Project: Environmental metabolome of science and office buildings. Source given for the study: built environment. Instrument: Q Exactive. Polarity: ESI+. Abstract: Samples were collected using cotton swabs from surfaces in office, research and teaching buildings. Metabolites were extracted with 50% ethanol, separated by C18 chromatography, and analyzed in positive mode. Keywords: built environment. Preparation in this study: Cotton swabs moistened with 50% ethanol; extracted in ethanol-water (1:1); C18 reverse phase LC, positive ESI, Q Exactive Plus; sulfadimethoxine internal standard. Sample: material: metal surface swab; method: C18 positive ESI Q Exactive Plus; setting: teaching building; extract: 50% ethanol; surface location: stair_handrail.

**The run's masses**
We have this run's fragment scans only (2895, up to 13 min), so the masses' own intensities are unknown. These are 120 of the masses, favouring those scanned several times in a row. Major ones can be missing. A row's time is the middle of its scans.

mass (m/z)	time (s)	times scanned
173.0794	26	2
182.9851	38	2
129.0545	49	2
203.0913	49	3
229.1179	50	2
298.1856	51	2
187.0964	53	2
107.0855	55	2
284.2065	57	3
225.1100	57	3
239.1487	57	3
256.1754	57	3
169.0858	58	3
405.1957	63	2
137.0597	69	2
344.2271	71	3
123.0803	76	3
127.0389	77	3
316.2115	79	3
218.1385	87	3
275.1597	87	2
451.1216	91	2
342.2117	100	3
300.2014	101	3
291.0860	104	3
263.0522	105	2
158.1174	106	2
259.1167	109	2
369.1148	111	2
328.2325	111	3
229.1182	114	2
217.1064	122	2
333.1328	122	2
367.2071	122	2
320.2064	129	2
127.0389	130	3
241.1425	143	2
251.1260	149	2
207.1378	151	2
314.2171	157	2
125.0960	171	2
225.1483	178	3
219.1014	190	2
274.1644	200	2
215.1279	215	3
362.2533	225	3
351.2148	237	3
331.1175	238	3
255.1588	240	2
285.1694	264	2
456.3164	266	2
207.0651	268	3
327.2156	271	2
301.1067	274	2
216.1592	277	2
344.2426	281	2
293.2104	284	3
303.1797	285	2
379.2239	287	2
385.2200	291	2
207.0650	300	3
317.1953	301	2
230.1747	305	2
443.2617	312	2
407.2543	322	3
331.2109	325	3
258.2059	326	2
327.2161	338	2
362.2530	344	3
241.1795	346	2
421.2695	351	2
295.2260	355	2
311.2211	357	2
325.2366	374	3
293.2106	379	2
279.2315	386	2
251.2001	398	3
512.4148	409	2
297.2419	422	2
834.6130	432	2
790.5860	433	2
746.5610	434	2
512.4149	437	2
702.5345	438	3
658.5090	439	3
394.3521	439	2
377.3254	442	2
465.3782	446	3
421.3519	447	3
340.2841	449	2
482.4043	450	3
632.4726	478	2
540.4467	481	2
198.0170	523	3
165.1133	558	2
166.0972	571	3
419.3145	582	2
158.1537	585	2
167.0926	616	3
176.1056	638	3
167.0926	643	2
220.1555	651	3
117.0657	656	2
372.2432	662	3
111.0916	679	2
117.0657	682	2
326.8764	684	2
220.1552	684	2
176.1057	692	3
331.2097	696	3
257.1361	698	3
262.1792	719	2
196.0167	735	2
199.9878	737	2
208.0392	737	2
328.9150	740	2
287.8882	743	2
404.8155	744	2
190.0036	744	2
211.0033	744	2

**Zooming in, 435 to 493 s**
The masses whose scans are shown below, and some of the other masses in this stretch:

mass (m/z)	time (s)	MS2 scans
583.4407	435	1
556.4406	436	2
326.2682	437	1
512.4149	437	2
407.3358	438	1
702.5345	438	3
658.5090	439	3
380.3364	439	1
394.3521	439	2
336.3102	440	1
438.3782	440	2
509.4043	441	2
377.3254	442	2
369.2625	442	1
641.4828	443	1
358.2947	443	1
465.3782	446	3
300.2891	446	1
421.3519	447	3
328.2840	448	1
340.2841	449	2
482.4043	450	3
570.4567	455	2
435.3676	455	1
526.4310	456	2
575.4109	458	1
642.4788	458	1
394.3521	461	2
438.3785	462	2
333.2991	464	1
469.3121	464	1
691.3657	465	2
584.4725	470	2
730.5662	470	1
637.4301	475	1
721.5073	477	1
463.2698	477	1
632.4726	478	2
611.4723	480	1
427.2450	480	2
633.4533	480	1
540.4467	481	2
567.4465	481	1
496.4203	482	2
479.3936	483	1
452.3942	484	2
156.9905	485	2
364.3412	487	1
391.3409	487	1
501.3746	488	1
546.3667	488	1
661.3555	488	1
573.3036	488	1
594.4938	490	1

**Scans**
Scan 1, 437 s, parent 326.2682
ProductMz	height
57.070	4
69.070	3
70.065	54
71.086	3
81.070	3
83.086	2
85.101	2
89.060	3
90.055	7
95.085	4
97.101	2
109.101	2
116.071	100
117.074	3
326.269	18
The ion is C19H36NO3+. (p = 1.00). Class: Carboxylic acids and derivatives.
Possible structures (probability): 1-tetradecanoylpyrrolidine-2-carboxylic acid, CCCCCCCCCCCCCC(=O)N1CCCC1C(=O)O as [M+H]+ 0.45; Ser-C16:0, CCCCCCCCCCCCCCCC(=O)NC(CO)C(=O)O as [M+H-H2O]+ 0.09; none of these 0.46
Fragment ions: 326.269 C19H36NO3+ precursor; 116.071 C5H10NO2+; 95.085 C7H11+; 90.055 C3H8NO2+; 70.065 C4H8N+; 57.070 C4H9+

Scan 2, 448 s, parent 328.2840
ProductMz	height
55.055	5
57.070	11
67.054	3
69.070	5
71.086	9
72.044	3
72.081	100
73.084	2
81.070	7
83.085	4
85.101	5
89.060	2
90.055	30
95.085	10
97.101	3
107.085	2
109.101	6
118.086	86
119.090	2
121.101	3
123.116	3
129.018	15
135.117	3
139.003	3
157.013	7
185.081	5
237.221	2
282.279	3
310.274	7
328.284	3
Ion C19H38NO3+, likely [M+H]+ of C19H37NO3; structure open. (p = 0.99). Class: Carboxylic acids and derivatives.
Fragment ions: 328.284 C19H38NO3+ precursor; 310.274 C19H36NO2+ (H2O lost); 118.086 C5H12NO2+; 109.101 C8H13+; 95.085 C7H11+; 90.055 C3H8NO2+; 85.101 C6H13+; 83.085 C6H11+; 81.070 C6H9+; 72.081 C4H10N+; 71.086 C5H11+; 69.070 C5H9+; 57.070 C4H9+; 55.055 C4H7+

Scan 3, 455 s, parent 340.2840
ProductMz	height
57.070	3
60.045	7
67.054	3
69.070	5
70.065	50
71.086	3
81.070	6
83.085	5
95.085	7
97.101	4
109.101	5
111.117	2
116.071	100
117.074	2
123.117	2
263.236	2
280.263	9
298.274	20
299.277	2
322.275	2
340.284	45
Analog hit: a known compound | CCCCCCCCCCCCCCC(=O)NC(CC(C)C)C(=O)O | [M+H]+ | delta -16.0313 | -CH4. 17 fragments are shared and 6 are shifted. So [M+H]+ of C20H37NO3. The link is tentative.
Fragment ions: 340.284 C20H38NO3+ precursor; 280.263 C18H34NO+ (C2H4O2 lost); 123.117 C9H15+; 116.071 C5H10NO2+; 111.117 C8H15+; 109.101 C8H13+; 97.101 C7H13+; 95.085 C7H11+; 83.085 C6H11+; 81.070 C6H9+; 71.086 C5H11+; 70.065 C4H8N+; 69.070 C5H9+; 67.054 C5H7+; 60.045 C2H6NO+; 57.070 C4H9+

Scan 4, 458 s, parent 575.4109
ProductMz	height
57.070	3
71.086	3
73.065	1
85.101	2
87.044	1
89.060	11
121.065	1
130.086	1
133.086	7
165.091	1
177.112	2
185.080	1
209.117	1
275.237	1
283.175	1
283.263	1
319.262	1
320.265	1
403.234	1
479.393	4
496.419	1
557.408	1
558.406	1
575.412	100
[M+Na]+ of C29H60O9; a weak lead is CCCCCCCCCCCCCOCCOCCOCCOCCOCCOCCOCCOCCO or something close to it. (p = 0.52). Class: Organooxygen compounds. This ion alone may not settle the call.
Fragment ions: 575.412 C29H60NaO9+ precursor; 479.393 C26H55O7+ (C3H5NaO2 lost); 283.263 C18H35O2+; 283.175 C12H27O7+; 275.237 C19H31O+; 209.117 C12H17O3+; 185.080 C9H13O4+; 177.112 C8H17O4+; 165.091 C10H13O2+; 133.086 C6H13O3+; 121.065 C8H9O+; 89.060 C4H9O2+; 87.044 C4H7O2+; 85.101 C6H13+; 73.065 C4H9O+; 71.086 C5H11+; 57.070 C4H9+

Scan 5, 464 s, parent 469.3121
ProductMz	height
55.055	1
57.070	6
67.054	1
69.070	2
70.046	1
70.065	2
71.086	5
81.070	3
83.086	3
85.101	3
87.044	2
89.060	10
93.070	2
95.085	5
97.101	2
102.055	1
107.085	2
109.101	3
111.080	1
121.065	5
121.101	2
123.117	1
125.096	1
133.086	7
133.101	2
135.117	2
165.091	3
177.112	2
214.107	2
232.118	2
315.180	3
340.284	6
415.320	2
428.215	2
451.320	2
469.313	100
Low-mass fragments fit 165.091 C10H13O2+, 135.117 C10H15+, 133.101 C10H13+, 133.086 C6H13O3+, 125.096 C8H13O+, 123.117 C9H15+, 121.101 C9H13+, 121.065 C8H9O+, 111.080 C7H11O+, 109.101 C8H13+, 107.085 C8H11+, 102.055 C4H8NO2+, 97.101 C7H13+, 95.085 C7H11+, 93.070 C7H9+, 89.060 C4H9O2+, 87.044 C4H7O2+, 85.101 C6H13+, 83.086 C6H11+, 81.070 C6H9+, 71.086 C5H11+, 70.065 C4H8N+, 69.070 C5H9+, 67.054 C5H7+, 57.070 C4H9+, 55.055 C4H7+. No confident formula. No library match.

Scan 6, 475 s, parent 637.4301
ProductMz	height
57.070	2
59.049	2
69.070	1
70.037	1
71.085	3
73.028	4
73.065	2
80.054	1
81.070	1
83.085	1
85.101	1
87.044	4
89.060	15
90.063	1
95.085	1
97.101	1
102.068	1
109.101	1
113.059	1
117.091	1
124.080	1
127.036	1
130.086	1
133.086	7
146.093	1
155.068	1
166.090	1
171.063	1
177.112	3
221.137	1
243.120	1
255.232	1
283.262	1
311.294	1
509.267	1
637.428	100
Ion C34H62NaO9+, likely [M+Na]+ of C34H62O9; structure open. This ion alone may not settle the call. (p = 0.81).
Fragment ions: 637.428 C34H62NaO9+ precursor; 311.294 C20H39O2+; 283.262 C18H35O2+; 255.232 C16H31O2+; 243.120 C10H20NaO5+; 171.063 C6H12NaO4+; 155.068 C6H12NaO3+; 127.036 C4H8NaO3+; 117.091 C6H13O2+; 113.059 C6H9O2+; 109.101 C8H13+; 97.101 C7H13+; 95.085 C7H11+; 87.044 C4H7O2+; 85.101 C6H13+; 83.085 C6H11+; 81.070 C6H9+; 73.065 C4H9O+; 73.028 C3H5O2+; 71.085 C5H11+; 69.070 C5H9+; 59.049 C3H7O+; 57.070 C4H9+

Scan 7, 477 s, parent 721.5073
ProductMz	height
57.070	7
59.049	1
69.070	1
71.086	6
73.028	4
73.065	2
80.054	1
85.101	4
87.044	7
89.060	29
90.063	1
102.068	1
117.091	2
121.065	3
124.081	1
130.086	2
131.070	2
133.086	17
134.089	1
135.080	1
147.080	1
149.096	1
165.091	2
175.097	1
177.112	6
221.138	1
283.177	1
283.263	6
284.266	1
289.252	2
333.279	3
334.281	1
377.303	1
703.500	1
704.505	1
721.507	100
Ion formula probably C36H74NaO12+. This ion alone may not settle the call. (p = 0.72).
Fragment ions: 721.507 C36H74NaO12+ precursor; 333.279 C22H37O2+; 289.252 C20H33O+; 283.263 C18H35O2+; 177.112 C8H17O4+; 165.091 C10H13O2+; 147.080 C10H11O+; 135.080 C9H11O+; 133.086 C6H13O3+; 131.070 C6H11O3+; 121.065 C8H9O+; 117.091 C6H13O2+; 89.060 C4H9O2+; 87.044 C4H7O2+; 85.101 C6H13+; 73.065 C4H9O+; 73.028 C3H5O2+; 71.086 C5H11+; 57.070 C4H9+

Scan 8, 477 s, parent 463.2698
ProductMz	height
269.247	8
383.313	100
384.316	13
Likely 2-[2-(2-pentadecoxyethoxy)ethoxy]ethyl hydrogen sulfate, CCCCCCCCCCCCCCCOCCOCCOCCOS(=O)(=O)O or a close isomer (C21H44O7S, [M+Na]+). (p = 0.70). Class: Organic sulfuric acids and derivatives.
Fragment ions: 383.313 C21H44NaO4+ (SO3 lost); 269.247 C17H33O2+

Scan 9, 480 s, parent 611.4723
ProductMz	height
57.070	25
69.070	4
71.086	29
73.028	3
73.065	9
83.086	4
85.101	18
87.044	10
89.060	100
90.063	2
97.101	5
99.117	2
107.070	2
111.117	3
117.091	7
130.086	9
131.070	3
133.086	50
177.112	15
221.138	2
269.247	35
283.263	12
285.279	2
[M+H]+ of C32H66O10; a weak lead is CCCCCCCCCCCCCCOCCOCCOCCOCCOCCOCCOCCOCCOCCO or something close to it. (p = 0.54). Class: Organooxygen compounds.
Fragment ions: 283.263 C18H35O2+; 269.247 C17H33O2+; 177.112 C8H17O4+; 133.086 C6H13O3+; 117.091 C6H13O2+; 97.101 C7H13+; 89.060 C4H9O2+; 87.044 C4H7O2+; 85.101 C6H13+; 83.086 C6H11+; 73.065 C4H9O+; 71.086 C5H11+; 57.070 C4H9+

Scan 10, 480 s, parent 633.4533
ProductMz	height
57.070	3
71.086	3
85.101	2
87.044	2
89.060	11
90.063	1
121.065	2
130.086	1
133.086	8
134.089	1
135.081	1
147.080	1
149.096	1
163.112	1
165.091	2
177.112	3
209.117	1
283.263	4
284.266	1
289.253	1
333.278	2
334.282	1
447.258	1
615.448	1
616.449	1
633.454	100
Appears at about the same time as scan 9, and the two masses fit one molecule, C32H66O10, as [M+H]+ there and [M+Na]+ here. Without that clue: [M+Na]+ of C32H66O10; a weak lead is CCCCCCCCCCCCOCCCCOCCOCCOCCOCCOCCOCCOCCOCCO or something close to it. (p = 0.51). Class: Organooxygen compounds. This ion alone may not settle the call.
Fragment ions: 633.454 C32H66NaO10+ precursor; 447.258 C20H40NaO9+ (C12H26O lost); 333.278 C22H37O2+; 289.253 C20H33O+; 283.263 C18H35O2+; 209.117 C12H17O3+; 177.112 C8H17O4+; 165.091 C10H13O2+; 163.112 C11H15O+; 149.096 C10H13O+; 147.080 C10H11O+; 135.081 C9H11O+; 133.086 C6H13O3+; 121.065 C8H9O+; 89.060 C4H9O2+; 87.044 C4H7O2+; 85.101 C6H13+; 71.086 C5H11+; 57.070 C4H9+

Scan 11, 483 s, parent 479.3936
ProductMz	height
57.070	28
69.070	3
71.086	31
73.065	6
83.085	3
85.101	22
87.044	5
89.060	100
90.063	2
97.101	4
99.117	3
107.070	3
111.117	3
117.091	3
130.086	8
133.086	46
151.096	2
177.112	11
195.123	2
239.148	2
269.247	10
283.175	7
[M+H]+ of C26H54O7; a weak lead is 3,6,9,12,15,18-Hexaoxadotriacontan-1-ol, CCCCCCCCCCCCCCOCCOCCOCCOCCOCCOCCO or something close to it. (p = 0.66). Class: Organooxygen compounds.
Fragment ions: 283.175 C12H27O7+ (C14H28 lost); 97.101 C7H13+; 87.044 C4H7O2+; 85.101 C6H13+; 73.065 C4H9O+; 71.086 C5H11+; 57.070 C4H9+

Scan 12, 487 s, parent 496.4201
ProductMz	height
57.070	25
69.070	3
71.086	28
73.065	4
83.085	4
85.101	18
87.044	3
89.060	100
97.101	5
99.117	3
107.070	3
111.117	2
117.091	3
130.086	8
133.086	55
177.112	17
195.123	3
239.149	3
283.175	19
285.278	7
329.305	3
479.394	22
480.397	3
Elutes with scan 11, and the two masses fit one molecule, C26H54O7, as [M+H]+ there and [M+NH4]+ here. [M+NH4]+ of C26H54O7; a weak lead is 3,6,9,12,15,18-Hexaoxadotriacontan-1-ol, CCCCCCCCCCCCCCOCCOCCOCCOCCOCCOCCO or something close to it. (p = 0.58). Class: Organooxygen compounds.
Fragment ions: 479.394 C26H55O7+ (NH3 lost); 283.175 C12H27O7+; 97.101 C7H13+; 85.101 C6H13+; 83.085 C6H11+; 71.086 C5H11+; 57.070 C4H9+

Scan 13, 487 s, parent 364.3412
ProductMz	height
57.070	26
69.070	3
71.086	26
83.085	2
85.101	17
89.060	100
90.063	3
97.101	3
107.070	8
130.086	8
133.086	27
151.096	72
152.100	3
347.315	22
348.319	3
[M+NH4]+ of C20H42O4; a weak lead is 2-[2-(2-tetradecoxyethoxy)ethoxy]ethanol, CCCCCCCCCCCCCCOCCOCCOCCO or something close to it. (p = 0.59). Class: Organooxygen compounds.
Fragment ions: 347.315 C20H43O4+ (NH3 lost); 151.096 C6H15O4+; 107.070 C4H11O3+; 85.101 C6H13+; 71.086 C5H11+; 57.070 C4H9+

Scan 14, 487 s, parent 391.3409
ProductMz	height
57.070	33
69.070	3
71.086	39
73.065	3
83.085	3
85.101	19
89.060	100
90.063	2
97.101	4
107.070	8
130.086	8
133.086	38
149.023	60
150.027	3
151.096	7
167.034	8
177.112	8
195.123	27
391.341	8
[M+H]+ of C22H46O5; a weak lead is 2-[2-[2-(2-tetradecoxyethoxy)ethoxy]ethoxy]ethanol, CCCCCCCCCCCCCCOCCOCCOCCOCCO or something close to it. (p = 0.64). Class: Organooxygen compounds.
Fragment ions: 391.341 C22H47O5+ precursor; 195.123 C8H19O5+ (C14H28 lost); 151.096 C6H15O4+; 107.070 C4H11O3+; 85.101 C6H13+; 71.086 C5H11+; 57.070 C4H9+

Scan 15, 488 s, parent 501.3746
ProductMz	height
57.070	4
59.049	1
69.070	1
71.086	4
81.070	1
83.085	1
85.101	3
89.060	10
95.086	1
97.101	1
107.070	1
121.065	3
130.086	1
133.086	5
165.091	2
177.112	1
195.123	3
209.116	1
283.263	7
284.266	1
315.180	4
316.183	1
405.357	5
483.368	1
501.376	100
Comes out with scan 11, and together they fit one molecule, C26H54O7, as [M+H]+ there and [M+Na]+ here. [M+Na]+ of C26H54O7; a weak lead is 3,6,9,12,15,18-Hexaoxadotriacontan-1-ol, CCCCCCCCCCCCCCOCCOCCOCCOCCOCCOCCO or something close to it. This ion alone may not settle the call. (p = 0.53).
Fragment ions: 501.376 C26H54NaO7+ precursor; 405.357 C23H49O5+ (C3H5NaO2 lost); 283.263 C18H35O2+; 209.116 C12H17O3+; 195.123 C8H19O5+; 165.091 C10H13O2+; 121.065 C8H9O+; 107.070 C4H11O3+; 97.101 C7H13+; 95.086 C7H11+; 85.101 C6H13+; 83.085 C6H11+; 81.070 C6H9+; 71.086 C5H11+; 69.070 C5H9+; 59.049 C3H7O+; 57.070 C4H9+

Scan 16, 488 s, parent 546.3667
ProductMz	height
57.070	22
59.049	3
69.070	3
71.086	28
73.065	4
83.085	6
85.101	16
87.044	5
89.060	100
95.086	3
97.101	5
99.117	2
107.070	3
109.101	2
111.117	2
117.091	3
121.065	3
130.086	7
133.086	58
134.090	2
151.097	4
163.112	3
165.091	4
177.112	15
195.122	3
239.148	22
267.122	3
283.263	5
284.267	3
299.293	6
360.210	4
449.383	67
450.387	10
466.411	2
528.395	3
Ion C25H56NO9S+, likely [M+NH4]+ of C25H52O9S; structure open. (p = 0.90). Class: Organic sulfuric acids and derivatives.
Possible structures for C25H52O9S [M+NH4]+ (probability): CCCCCCCCCCCCCCCOCCOCCOCCOCCOCCOS(=O)(=O)O 0.47; none of these 0.53
Fragment ions: 449.383 C25H53O6+ (H3NO3S lost); 299.293 C19H39O2+; 283.263 C18H35O2+; 239.148 C10H23O6+; 177.112 C8H17O4+; 133.086 C6H13O3+; 97.101 C7H13+; 89.060 C4H9O2+; 87.044 C4H7O2+; 85.101 C6H13+; 83.085 C6H11+; 73.065 C4H9O+; 71.086 C5H11+; 57.070 C4H9+

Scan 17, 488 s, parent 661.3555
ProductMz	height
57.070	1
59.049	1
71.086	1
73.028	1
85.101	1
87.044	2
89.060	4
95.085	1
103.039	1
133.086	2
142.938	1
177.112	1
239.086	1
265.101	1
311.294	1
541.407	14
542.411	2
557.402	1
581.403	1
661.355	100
Ion formula probably C36H53O11+. This spectrum alone may not be enough to confirm it.

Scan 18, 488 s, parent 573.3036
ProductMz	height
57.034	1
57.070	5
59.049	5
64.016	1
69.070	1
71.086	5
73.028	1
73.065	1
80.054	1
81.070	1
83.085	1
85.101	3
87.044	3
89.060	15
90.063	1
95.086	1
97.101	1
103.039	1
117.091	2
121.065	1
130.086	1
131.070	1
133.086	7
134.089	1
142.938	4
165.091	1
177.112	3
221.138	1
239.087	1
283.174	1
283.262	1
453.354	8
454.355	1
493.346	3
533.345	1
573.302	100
Appears at about the same time as scan 16, and together they fit one molecule, C25H52O9S, as [M+NH4]+ there and [M+2Na-H]+ here. Without that clue: Precursor loses SO3 to 493.346. Low-mass fragments fit 133.086 C6H13O3+, 131.070 C6H11O3+, 130.086 C6H12NO2+, 121.065 C8H9O+, 117.091 C6H13O2+, 103.039 C4H7O3+, 97.101 C7H13+, 95.086 C7H11+, 89.060 C4H9O2+, 87.044 C4H7O2+, 85.101 C6H13+, 83.085 C6H11+, 81.070 C6H9+, 73.065 C4H9O+, 73.028 C3H5O2+, 71.086 C5H11+, 69.070 C5H9+, 59.049 C3H7O+, 57.070 C4H9+, 57.034 C3H5O+. No confident formula. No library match.

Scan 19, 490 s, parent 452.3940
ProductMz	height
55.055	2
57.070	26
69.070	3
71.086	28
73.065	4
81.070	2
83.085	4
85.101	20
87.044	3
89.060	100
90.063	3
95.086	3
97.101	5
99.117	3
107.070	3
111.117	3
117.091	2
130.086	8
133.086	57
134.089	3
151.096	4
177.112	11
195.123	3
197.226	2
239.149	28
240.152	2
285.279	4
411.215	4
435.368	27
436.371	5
[M+NH4]+ of C24H50O6; a weak lead is CCCCCCCCCCCCCCOCCOCCOCCOCCOCCO or something close to it. (p = 0.55). Class: Organooxygen compounds.
Fragment ions: 435.368 C24H51O6+ (NH3 lost); 239.149 C10H23O6+; 151.096 C6H15O4+; 97.101 C7H13+; 85.101 C6H13+; 83.085 C6H11+; 71.086 C5H11+; 57.070 C4H9+

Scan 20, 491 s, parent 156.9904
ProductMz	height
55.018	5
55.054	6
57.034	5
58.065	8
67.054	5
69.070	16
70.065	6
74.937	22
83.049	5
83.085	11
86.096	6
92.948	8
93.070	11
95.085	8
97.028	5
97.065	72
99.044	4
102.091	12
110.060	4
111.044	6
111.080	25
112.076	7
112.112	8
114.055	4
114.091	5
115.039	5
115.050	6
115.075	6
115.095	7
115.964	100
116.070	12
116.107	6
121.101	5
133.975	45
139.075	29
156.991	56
Likely inorganic or metal-containing ion. A better scan would help confirm this. (p = 0.78)

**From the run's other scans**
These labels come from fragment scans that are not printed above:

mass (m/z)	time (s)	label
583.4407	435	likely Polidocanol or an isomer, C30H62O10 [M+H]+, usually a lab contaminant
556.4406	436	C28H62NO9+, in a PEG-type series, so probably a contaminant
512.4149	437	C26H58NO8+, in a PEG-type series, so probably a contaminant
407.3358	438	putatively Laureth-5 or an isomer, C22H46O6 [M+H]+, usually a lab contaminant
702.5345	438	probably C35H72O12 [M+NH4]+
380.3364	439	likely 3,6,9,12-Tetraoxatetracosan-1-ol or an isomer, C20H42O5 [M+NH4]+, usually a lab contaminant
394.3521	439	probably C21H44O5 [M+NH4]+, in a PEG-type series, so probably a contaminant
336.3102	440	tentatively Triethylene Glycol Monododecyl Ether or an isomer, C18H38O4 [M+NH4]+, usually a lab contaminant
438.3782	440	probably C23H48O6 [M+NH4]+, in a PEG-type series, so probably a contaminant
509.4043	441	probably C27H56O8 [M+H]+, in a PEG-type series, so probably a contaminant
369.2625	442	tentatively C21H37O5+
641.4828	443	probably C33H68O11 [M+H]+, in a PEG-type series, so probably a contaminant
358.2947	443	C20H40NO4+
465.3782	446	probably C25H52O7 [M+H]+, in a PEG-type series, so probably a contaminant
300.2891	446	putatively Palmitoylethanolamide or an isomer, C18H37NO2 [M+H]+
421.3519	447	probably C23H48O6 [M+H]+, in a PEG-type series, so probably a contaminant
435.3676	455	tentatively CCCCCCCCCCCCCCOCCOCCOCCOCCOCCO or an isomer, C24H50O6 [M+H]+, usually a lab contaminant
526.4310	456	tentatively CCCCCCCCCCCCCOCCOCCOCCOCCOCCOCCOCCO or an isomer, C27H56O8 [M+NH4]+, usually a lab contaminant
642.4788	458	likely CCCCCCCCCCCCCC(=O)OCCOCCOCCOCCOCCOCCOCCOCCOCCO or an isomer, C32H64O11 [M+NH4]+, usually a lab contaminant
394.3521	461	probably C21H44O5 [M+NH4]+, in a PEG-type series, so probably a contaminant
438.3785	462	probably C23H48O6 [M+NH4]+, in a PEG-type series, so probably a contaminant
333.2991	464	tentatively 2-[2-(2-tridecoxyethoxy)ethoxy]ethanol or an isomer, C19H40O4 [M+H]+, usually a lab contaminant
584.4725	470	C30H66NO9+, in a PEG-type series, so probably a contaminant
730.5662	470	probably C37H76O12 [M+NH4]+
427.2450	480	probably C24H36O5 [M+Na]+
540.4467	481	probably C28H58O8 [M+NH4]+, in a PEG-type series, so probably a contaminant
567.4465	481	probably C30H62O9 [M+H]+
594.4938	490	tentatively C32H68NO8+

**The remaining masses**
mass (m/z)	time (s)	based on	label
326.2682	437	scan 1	C19H36NO3+
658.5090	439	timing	probably [M+NH4]+ of the molecule that gives 641.4828 (C33H68O11), in a PEG-type series, so probably a contaminant
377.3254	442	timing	probably [M+H]+ of the molecule that gives 394.3521 (C21H44O5), in a PEG-type series, so probably a contaminant
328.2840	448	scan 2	probably C19H37NO3 [M+H]+
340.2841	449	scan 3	probably C20H37NO3 [M+H]+
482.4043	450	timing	probably [M+NH4]+ of the molecule that gives 465.3782 (C25H52O7), in a PEG-type series, so probably a contaminant
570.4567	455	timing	probably [M+NH4]+ of the molecule that gives 575.4109 (tentatively CCCCCCCCCCCCCOCCOCCOCCOCCOCCOCCOCCOCCO or an isomer), usually a lab contaminant
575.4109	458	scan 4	tentatively CCCCCCCCCCCCCOCCOCCOCCOCCOCCOCCOCCOCCO or an isomer, C29H60O9 [M+Na]+, usually a lab contaminant
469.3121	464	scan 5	unknown
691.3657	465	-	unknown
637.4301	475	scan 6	probably C34H62O9 [M+Na]+
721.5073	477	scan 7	tentatively C36H74NaO12+
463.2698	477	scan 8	likely 2-[2-(2-pentadecoxyethoxy)ethoxy]ethyl hydrogen sulfate or an isomer, C21H44O7S [M+Na]+, usually a lab contaminant
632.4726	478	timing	probably [M+NH4]+ of the molecule that gives 637.4301 (C34H62O9)
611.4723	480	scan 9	tentatively CCCCCCCCCCCCCCOCCOCCOCCOCCOCCOCCOCCOCCOCCO or an isomer, C32H66O10 [M+H]+, usually a lab contaminant
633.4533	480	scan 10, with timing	tentatively CCCCCCCCCCCCOCCCCOCCOCCOCCOCCOCCOCCOCCOCCO or an isomer, C32H66O10 [M+Na]+, usually a lab contaminant, though it may just be [M+Na]+ of the molecule that gives 611.4723 (tentatively CCCCCCCCCCCCCCOCCOCCOCCOCCOCCOCCOCCOCCOCCO or an isomer), usually a lab contaminant
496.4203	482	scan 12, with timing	probably [M+NH4]+ of the molecule that gives 479.3936 (tentatively 3,6,9,12,15,18-Hexaoxadotriacontan-1-ol or an isomer), usually a lab contaminant
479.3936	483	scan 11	tentatively 3,6,9,12,15,18-Hexaoxadotriacontan-1-ol or an isomer, C26H54O7 [M+H]+, usually a lab contaminant
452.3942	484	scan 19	tentatively CCCCCCCCCCCCCCOCCOCCOCCOCCOCCO or an isomer, C24H50O6 [M+NH4]+, usually a lab contaminant
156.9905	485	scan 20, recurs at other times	probably an inorganic or metal-containing ion (perhaps background, or a peak's tail)
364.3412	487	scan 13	tentatively 2-[2-(2-tetradecoxyethoxy)ethoxy]ethanol or an isomer, C20H42O4 [M+NH4]+, usually a lab contaminant
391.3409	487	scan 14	tentatively 2-[2-[2-(2-tetradecoxyethoxy)ethoxy]ethoxy]ethanol or an isomer, C22H46O5 [M+H]+, usually a lab contaminant
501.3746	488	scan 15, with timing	probably [M+Na]+ of the molecule that gives 479.3936 (tentatively 3,6,9,12,15,18-Hexaoxadotriacontan-1-ol or an isomer), usually a lab contaminant
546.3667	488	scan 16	probably C25H52O9S [M+NH4]+
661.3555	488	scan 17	tentatively C36H53O11+
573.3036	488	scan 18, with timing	probably [M+2Na-H]+ of the molecule that gives 546.3667 (C25H52O9S)

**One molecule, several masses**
- At 439 s, 2 masses probably come from one molecule, C21H44O5, in a PEG-type series, so probably a contaminant: 394.3521 [M+NH4]+ and 377.3254 [M+H]+.
- At 443 s, 2 masses probably come from one molecule, C33H68O11, in a PEG-type series, so probably a contaminant: 641.4828 [M+H]+ and 658.5090 [M+NH4]+.
- At 446 s, 2 masses probably come from one molecule, C25H52O7, in a PEG-type series, so probably a contaminant: 465.3782 [M+H]+ and 482.4043 [M+NH4]+.
- At 458 s, 2 masses probably come from one molecule, tentatively CCCCCCCCCCCCCOCCOCCOCCOCCOCCOCCOCCOCCO or an isomer (C29H60O9), usually a lab contaminant: 575.4109 [M+Na]+ and 570.4567 [M+NH4]+.
- At 475 s, 2 masses probably come from one molecule, C34H62O9: 637.4301 [M+Na]+ and 632.4726 [M+NH4]+.
- At 483 s, 3 masses probably come from one molecule, tentatively 3,6,9,12,15,18-Hexaoxadotriacontan-1-ol or an isomer (C26H54O7), usually a lab contaminant: 479.3936 [M+H]+, 501.3746 [M+Na]+ and 496.4203 [M+NH4]+.
- At 488 s, 2 masses probably come from one molecule, C25H52O9S: 546.3667 [M+NH4]+ and 573.3036 [M+2Na-H]+.